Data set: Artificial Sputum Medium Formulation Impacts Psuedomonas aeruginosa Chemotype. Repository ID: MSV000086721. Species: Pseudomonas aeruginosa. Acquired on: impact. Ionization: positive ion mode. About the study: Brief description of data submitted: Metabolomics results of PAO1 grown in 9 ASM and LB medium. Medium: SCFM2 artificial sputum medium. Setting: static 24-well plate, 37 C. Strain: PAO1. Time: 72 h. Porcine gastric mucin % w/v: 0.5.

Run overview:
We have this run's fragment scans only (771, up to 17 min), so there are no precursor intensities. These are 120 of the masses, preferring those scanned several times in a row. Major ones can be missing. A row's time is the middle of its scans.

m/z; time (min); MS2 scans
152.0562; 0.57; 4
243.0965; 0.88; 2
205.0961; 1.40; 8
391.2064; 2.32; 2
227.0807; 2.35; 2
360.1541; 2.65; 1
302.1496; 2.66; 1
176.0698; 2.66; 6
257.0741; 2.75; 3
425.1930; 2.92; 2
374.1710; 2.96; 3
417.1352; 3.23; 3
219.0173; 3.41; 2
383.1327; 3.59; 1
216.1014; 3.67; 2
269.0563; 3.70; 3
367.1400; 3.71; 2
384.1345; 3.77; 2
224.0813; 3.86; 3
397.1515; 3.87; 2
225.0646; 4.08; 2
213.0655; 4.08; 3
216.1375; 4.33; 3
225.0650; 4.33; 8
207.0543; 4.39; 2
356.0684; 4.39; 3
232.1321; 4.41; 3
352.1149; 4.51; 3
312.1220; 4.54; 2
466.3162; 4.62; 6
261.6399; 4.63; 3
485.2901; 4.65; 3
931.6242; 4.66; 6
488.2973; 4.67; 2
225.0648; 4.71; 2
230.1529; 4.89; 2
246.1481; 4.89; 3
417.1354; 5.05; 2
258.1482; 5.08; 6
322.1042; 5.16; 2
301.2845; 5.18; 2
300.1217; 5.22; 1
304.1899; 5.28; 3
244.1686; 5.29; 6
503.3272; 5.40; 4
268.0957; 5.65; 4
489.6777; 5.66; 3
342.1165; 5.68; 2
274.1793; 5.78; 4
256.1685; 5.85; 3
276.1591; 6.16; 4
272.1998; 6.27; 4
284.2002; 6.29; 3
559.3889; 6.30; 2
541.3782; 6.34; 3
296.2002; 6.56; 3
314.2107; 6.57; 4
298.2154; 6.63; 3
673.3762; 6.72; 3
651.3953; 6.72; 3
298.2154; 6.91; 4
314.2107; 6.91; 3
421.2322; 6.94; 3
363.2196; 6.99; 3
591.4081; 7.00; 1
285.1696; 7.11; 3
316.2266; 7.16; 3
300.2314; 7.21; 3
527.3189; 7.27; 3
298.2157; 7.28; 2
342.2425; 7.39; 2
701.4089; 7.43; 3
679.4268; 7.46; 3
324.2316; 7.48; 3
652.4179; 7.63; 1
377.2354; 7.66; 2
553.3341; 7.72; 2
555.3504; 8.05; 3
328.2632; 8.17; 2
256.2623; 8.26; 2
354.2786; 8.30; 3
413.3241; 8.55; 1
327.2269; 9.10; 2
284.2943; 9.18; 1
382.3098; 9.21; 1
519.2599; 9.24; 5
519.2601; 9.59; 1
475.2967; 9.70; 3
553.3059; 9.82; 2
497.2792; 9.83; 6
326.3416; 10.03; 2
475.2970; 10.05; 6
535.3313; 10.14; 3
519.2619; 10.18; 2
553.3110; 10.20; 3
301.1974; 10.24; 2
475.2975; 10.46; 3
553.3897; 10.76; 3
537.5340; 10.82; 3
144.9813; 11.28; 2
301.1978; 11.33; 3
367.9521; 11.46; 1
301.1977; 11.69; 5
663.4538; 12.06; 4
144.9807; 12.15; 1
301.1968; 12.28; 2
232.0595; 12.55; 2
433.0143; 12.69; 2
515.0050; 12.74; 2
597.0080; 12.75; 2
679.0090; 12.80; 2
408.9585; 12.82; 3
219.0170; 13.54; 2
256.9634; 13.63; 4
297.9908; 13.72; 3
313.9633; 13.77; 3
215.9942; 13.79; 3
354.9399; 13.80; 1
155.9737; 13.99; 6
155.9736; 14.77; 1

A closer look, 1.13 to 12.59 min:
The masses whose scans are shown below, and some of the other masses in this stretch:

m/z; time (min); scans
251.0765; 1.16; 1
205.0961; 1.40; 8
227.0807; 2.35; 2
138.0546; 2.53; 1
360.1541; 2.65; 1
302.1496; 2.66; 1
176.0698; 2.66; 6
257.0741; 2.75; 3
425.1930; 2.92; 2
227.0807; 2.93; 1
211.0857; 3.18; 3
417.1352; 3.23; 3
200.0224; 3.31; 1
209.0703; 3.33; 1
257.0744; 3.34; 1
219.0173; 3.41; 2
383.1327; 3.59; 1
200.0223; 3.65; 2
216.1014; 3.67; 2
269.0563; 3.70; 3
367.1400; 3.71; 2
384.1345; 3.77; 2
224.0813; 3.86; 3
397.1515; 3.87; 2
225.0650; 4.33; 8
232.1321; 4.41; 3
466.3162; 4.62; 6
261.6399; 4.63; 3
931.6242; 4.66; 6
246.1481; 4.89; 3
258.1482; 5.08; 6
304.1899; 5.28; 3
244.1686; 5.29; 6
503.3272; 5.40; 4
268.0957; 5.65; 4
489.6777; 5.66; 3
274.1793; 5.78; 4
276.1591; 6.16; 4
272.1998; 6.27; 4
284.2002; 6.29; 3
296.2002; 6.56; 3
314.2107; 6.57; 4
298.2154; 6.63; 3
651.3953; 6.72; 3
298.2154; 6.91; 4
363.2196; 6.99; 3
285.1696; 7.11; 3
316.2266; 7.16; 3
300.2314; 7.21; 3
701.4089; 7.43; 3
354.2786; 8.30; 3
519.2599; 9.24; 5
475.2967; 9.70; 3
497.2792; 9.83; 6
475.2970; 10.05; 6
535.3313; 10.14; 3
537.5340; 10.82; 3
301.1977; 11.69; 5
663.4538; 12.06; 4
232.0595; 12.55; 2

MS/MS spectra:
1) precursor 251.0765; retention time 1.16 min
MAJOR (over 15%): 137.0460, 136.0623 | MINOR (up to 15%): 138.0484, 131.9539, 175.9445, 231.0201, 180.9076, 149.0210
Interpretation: C10H11N4O4+; most likely C10H10N4O4 as [M+H]+. No structure assigned.
Candidates, with the chance of each:
  O=c1[nH]cnc2c1ncn2C1OC(CO)=CC1O as [M+H]+ 10%
  O=c1[nH]cnc2c1ncn2C1C=C(O)C(CO)O1 as [M+H]+ (in silico) 5%
  Inosine, O=c1nc[nH]c2c1ncn2C1OC(CO)C(O)C1O as [M+H-H2O]+ 3%
  other 82%
Peak formulas, by exact mass:
  137.0460 C5H5N4O+ (loss of C5H6O3)
  136.0623 C7H8N2O+•

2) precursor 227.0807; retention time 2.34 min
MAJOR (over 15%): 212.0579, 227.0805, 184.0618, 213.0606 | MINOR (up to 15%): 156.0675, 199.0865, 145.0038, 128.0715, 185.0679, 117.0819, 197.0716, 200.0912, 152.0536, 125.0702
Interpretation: C13H11N2O2+; most likely C13H10N2O2 as [M+H]+. No structure assigned. This scan alone may not settle the call.
Candidates for C13H10N2O2 [M+H]+, with the chance of each:
  C[n+]1c2cc(O)ccc2nc2c([O-])cccc21 (in silico) 10%
  C[n+]1c2cccc([O-])c2nc2c(O)cccc21 (in silico) 3%
  other 87%
Peak formulas, by exact mass:
  227.0805 C13H11N2O2+ (precursor)
  212.0579 C12H8N2O2+•
  199.0865 C12H11N2O+ (loss of CO)
  184.0618 C11H8N2O+•
  156.0675 C10H8N2+•

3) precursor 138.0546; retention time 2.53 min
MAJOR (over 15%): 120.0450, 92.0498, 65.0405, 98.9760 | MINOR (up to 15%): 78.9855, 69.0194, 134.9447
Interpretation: Composition C7H8NO2+; not identified further. Class: Benzene and substituted derivatives.
Peak formulas, by exact mass:
  120.0450 C7H6NO+ (loss of H2O)
  92.0498 C6H6N+ (loss of CH2O2)

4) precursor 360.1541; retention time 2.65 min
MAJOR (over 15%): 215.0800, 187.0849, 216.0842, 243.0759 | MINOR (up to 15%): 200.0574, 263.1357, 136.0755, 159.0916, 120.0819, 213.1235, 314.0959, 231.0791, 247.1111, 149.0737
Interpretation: Ion formula probably C18H22N3O5+.
Peak formulas, by exact mass:
  243.0759 C13H11N2O3+ (loss of C5H11NO2)
  231.0791 C17H11O+
  215.0800 C12H11N2O2+ (loss of C6H11NO3)
  213.1235 C10H17N2O3+ (loss of C8H5NO2)
  200.0574 C11H8N2O2+•
  187.0849 C11H11N2O+ (loss of C7H11NO4)
  159.0916 C10H11N2+
  136.0755 C8H10NO+

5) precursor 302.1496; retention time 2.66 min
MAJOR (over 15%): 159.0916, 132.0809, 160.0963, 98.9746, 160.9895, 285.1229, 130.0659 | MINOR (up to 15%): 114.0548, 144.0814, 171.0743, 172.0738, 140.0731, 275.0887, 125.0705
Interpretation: [M+H]+ of C16H19N3O3: trp-pro, NC(Cc1c[nH]c2ccccc12)C(=O)N1CCCC1C(=O)O, or an isomer much like it. Class: Carboxylic acids and derivatives.
Peak formulas, by exact mass:
  285.1229 C16H17N2O3+ (loss of NH3)
  159.0916 C10H11N2+ (loss of C6H9NO3)
  132.0809 C9H10N+ (loss of C7H10N2O3)
  125.0705 C6H9N2O+ (loss of C10H11NO2)
  114.0548 C5H8NO2+ (loss of C11H12N2O)

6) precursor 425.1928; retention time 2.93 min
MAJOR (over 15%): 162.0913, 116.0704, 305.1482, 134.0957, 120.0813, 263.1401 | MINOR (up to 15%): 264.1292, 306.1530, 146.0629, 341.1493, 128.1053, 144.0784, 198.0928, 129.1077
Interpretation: Ion formula probably C20H29N2O8+. This scan alone may not settle the call.
Peak formulas, by exact mass:
  341.1493 C19H21N2O4+
  305.1482 C16H21N2O4+ (loss of C4H8O4)
  162.0913 C10H12NO+
  134.0957 C9H12N+
  120.0813 C8H10N+
  116.0704 C5H10NO2+

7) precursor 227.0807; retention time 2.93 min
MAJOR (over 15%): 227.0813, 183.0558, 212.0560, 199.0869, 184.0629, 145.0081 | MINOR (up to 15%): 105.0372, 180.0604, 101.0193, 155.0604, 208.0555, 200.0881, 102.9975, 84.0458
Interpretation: C13H11N2O2+; most likely C13H10N2O2 as [M+H]+. No structure assigned.

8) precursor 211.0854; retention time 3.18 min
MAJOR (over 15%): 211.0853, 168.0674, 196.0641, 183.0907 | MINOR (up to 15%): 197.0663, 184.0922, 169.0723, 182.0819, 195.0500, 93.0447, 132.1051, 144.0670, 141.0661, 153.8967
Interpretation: Composition C13H11N2O+; not identified further. This scan alone may not settle the call.

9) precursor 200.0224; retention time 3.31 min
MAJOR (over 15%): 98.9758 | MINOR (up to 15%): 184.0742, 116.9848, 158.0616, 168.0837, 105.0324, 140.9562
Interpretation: Probably not a sample metabolite as such: calcium adduct ion, CaC6H10NO4+.

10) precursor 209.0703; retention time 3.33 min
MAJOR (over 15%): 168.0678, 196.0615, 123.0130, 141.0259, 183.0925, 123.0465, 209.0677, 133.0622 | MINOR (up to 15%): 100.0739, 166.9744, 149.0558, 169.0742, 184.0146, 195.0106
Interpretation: Ion formula probably C13H9N2O+. Much of the strong signal is not assigned to this ion.

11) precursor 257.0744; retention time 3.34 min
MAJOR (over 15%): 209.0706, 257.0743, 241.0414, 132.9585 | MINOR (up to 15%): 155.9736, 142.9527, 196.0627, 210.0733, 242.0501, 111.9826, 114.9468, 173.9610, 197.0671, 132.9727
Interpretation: C14H13N2OS+; most likely C14H12N2OS as [M+H]+. No structure assigned. This scan alone may not settle the call.
Peak formulas, by exact mass:
  257.0743 C14H13N2OS+ (precursor)
  241.0414 C13H9N2OS+ (loss of CH4)
  209.0706 C13H9N2O+ (loss of CH4S)
  196.0627 C12H8N2O+•

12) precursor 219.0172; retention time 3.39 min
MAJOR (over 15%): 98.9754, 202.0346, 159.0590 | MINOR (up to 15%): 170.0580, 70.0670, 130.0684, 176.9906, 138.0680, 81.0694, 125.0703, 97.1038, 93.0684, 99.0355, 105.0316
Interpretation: Reads as inorganic or metal-containing ion. This scan alone may not settle the call.

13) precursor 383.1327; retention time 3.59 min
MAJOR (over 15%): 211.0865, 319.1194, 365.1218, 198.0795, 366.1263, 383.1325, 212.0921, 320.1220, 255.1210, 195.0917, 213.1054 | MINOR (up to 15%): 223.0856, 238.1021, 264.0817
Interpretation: Ion formula probably C19H19N4O5+.
Peak formulas, by exact mass:
  383.1325 C19H19N4O5+ (precursor)
  365.1218 C19H17N4O4+ (loss of H2O)
  319.1194 C18H15N4O2+ (loss of CH2O2 + H2O)
  223.0856 C14H11N2O+ (loss of C5H8N2O4)
  211.0865 C13H11N2O+ (loss of C6H8N2O4)
  195.0917 C13H11N2+ (loss of C6H8N2O5)

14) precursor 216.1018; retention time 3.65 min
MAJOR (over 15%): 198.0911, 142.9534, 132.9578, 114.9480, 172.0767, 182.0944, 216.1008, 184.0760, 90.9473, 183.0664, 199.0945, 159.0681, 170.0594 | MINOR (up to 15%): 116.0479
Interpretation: Ion formula probably C13H14NO2+. This scan alone may not settle the call. Much of the strong signal is not assigned to this ion.

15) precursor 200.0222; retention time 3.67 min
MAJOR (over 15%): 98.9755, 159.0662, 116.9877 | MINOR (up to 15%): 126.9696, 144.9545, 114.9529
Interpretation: Reads as inorganic or metal-containing ion.

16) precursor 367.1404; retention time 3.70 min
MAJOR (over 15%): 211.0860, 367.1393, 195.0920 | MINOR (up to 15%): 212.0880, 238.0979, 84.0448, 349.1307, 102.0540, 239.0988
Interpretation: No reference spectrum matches. Formula: undetermined. Neutral losses: C5H7NO3 to 238.0979. Small ions: 84.0448 C4H6NO+.

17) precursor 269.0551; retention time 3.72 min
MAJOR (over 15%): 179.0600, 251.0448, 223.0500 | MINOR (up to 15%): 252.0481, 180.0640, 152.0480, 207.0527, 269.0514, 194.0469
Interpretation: Likely Phenazine-1,6-dicarboxylic acid, O=C(O)c1cccc2nc3c(C(=O)O)cccc3nc12 (C14H8N2O4, [M+H]+). Class: Diazanaphthalenes.
Candidates for C14H8N2O4 [M+H]+, with the chance of each:
  Phenazine-1,6-dicarboxylic acid, O=C(O)c1cccc2nc3c(C(=O)O)cccc3nc12 79%
  other 21%
Peak formulas, by exact mass:
  223.0500 C13H7N2O2+ (loss of CH2O2)
  179.0600 C12H7N2+ (loss of C2H2O4)
  152.0480 C11H6N+ (loss of C3H3NO4)

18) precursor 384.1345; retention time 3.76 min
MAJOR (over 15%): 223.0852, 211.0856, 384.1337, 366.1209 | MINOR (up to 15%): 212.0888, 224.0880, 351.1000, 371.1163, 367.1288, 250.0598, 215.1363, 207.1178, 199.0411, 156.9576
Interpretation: Ion formula probably C23H18N3O3+. This scan alone may not settle the call.
Peak formulas, by exact mass:
  384.1337 C23H18N3O3+ (precursor)
  366.1209 C23H16N3O2+ (loss of H2O)
  223.0852 C14H11N2O+ (loss of C9H7NO2)
  211.0856 C13H11N2O+ (loss of C10H7NO2)

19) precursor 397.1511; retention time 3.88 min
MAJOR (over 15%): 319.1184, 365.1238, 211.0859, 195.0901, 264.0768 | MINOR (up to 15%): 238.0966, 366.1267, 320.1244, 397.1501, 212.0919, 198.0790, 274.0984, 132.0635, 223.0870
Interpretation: C18H18FN8O2+ fits the precursor's mass; [M+H]+ of C18H17FN8O2. Structure not assigned.
Peak formulas, by exact mass:
  397.1501 C18H18FN8O2+ (precursor)
  365.1238 C17H14FN8O+ (loss of CH4O)
  274.0984 C14H13FN3O2+ (loss of C4H5N5)
  264.0768 C15H10N3O2+ (loss of C3H8FN5)
  195.0901 C13H11N2+

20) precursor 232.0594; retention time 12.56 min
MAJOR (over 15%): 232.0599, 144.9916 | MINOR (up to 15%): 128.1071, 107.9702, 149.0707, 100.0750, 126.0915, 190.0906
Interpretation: [M+Na]+ of C7H15NO4S: 3[N-Morpholino]propane sulfonic acid, O=S(=O)(O)CCCN1CCOCC1.
Candidates for C7H15NO4S [M+Na]+, with the chance of each:
  3[N-Morpholino]propane sulfonic acid, O=S(=O)(O)CCCN1CCOCC1 93%
  other 7%
Peak formulas, by exact mass:
  232.0599 C7H15NNaO4S+ (precursor)
  144.9916 C3H6NaO3S+ (loss of C4H9NO)
  128.1071 C7H14NO+ (piece *CCCN1CCOCC1)
  126.0915 C7H12NO+
  100.0750 C5H10NO+ methylene-morpholinium

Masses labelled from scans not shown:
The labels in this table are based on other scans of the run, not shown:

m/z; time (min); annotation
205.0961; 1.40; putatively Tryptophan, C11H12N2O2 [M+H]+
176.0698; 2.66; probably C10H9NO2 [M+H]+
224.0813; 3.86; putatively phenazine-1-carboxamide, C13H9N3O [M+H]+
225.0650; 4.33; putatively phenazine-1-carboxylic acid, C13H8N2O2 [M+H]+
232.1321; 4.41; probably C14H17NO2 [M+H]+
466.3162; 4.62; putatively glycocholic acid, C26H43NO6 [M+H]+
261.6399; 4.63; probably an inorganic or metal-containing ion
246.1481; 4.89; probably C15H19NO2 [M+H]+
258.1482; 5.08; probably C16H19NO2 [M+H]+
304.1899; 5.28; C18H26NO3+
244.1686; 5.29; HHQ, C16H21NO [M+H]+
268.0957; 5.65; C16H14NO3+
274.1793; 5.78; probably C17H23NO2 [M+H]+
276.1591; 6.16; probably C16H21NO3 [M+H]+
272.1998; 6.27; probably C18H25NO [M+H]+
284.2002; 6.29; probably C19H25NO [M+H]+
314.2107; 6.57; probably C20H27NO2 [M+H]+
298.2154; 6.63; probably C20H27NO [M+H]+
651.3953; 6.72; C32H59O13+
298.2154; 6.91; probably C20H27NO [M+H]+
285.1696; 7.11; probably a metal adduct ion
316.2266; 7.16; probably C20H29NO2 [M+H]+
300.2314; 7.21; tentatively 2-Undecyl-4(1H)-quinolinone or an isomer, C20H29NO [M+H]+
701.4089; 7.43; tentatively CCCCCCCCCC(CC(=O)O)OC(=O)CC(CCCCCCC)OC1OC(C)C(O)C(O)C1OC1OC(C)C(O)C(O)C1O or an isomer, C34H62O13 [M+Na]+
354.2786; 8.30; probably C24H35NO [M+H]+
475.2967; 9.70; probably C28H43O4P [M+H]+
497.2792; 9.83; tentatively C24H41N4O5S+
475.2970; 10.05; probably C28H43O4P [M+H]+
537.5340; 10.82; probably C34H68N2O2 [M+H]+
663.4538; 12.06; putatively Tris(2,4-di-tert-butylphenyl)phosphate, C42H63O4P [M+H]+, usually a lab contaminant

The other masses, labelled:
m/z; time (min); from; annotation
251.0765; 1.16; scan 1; probably C10H10N4O4 [M+H]+
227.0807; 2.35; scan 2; probably C13H10N2O2 [M+H]+
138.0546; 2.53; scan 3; C7H8NO2+
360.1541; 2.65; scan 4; tentatively C18H22N3O5+
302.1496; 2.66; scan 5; trp-pro or an isomer, C16H19N3O3 [M+H]+
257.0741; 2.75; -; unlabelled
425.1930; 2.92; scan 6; tentatively C20H29N2O8+
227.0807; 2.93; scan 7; probably C13H10N2O2 [M+H]+
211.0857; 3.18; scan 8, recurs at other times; probably C13H11N2O+ (perhaps background, or a peak's tail)
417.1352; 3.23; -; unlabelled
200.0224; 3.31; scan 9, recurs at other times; probably a calcium adduct ion (perhaps background, or a peak's tail)
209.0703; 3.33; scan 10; tentatively C13H9N2O+ (the spectrum may be mixed)
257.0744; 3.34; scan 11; probably C14H12N2OS [M+H]+
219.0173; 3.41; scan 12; probably an inorganic or metal-containing ion
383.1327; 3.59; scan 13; tentatively C19H19N4O5+
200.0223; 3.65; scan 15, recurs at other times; probably an inorganic or metal-containing ion (perhaps background, or a peak's tail)
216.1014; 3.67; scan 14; tentatively C13H14NO2+ (the spectrum may be mixed)
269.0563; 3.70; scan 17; likely Phenazine-1,6-dicarboxylic acid, C14H8N2O4 [M+H]+
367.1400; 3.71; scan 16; unlabelled
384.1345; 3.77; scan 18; tentatively C23H18N3O3+
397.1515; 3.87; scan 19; probably C18H17FN8O2 [M+H]+
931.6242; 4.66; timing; probably [2M+H]+ of the molecule that gives 466.3162 (putatively glycocholic acid)
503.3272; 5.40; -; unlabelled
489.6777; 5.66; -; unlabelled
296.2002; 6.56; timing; probably [M+H-H2O]+ of the molecule that gives 314.2107 (C20H27NO2)
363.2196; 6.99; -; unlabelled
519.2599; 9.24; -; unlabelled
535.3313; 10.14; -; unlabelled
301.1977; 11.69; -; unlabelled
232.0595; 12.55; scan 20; 3[N-Morpholino]propane sulfonic acid, C7H15NO4S [M+Na]+, usually a lab contaminant

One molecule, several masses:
- At 4.62 min, 2 masses probably come from one molecule, putatively glycocholic acid (C26H43NO6): 466.3162 [M+H]+ and 931.6242 [2M+H]+.
- At 6.57 min, 2 masses probably come from one molecule, C20H27NO2: 314.2107 [M+H]+ and 296.2002 [M+H-H2O]+.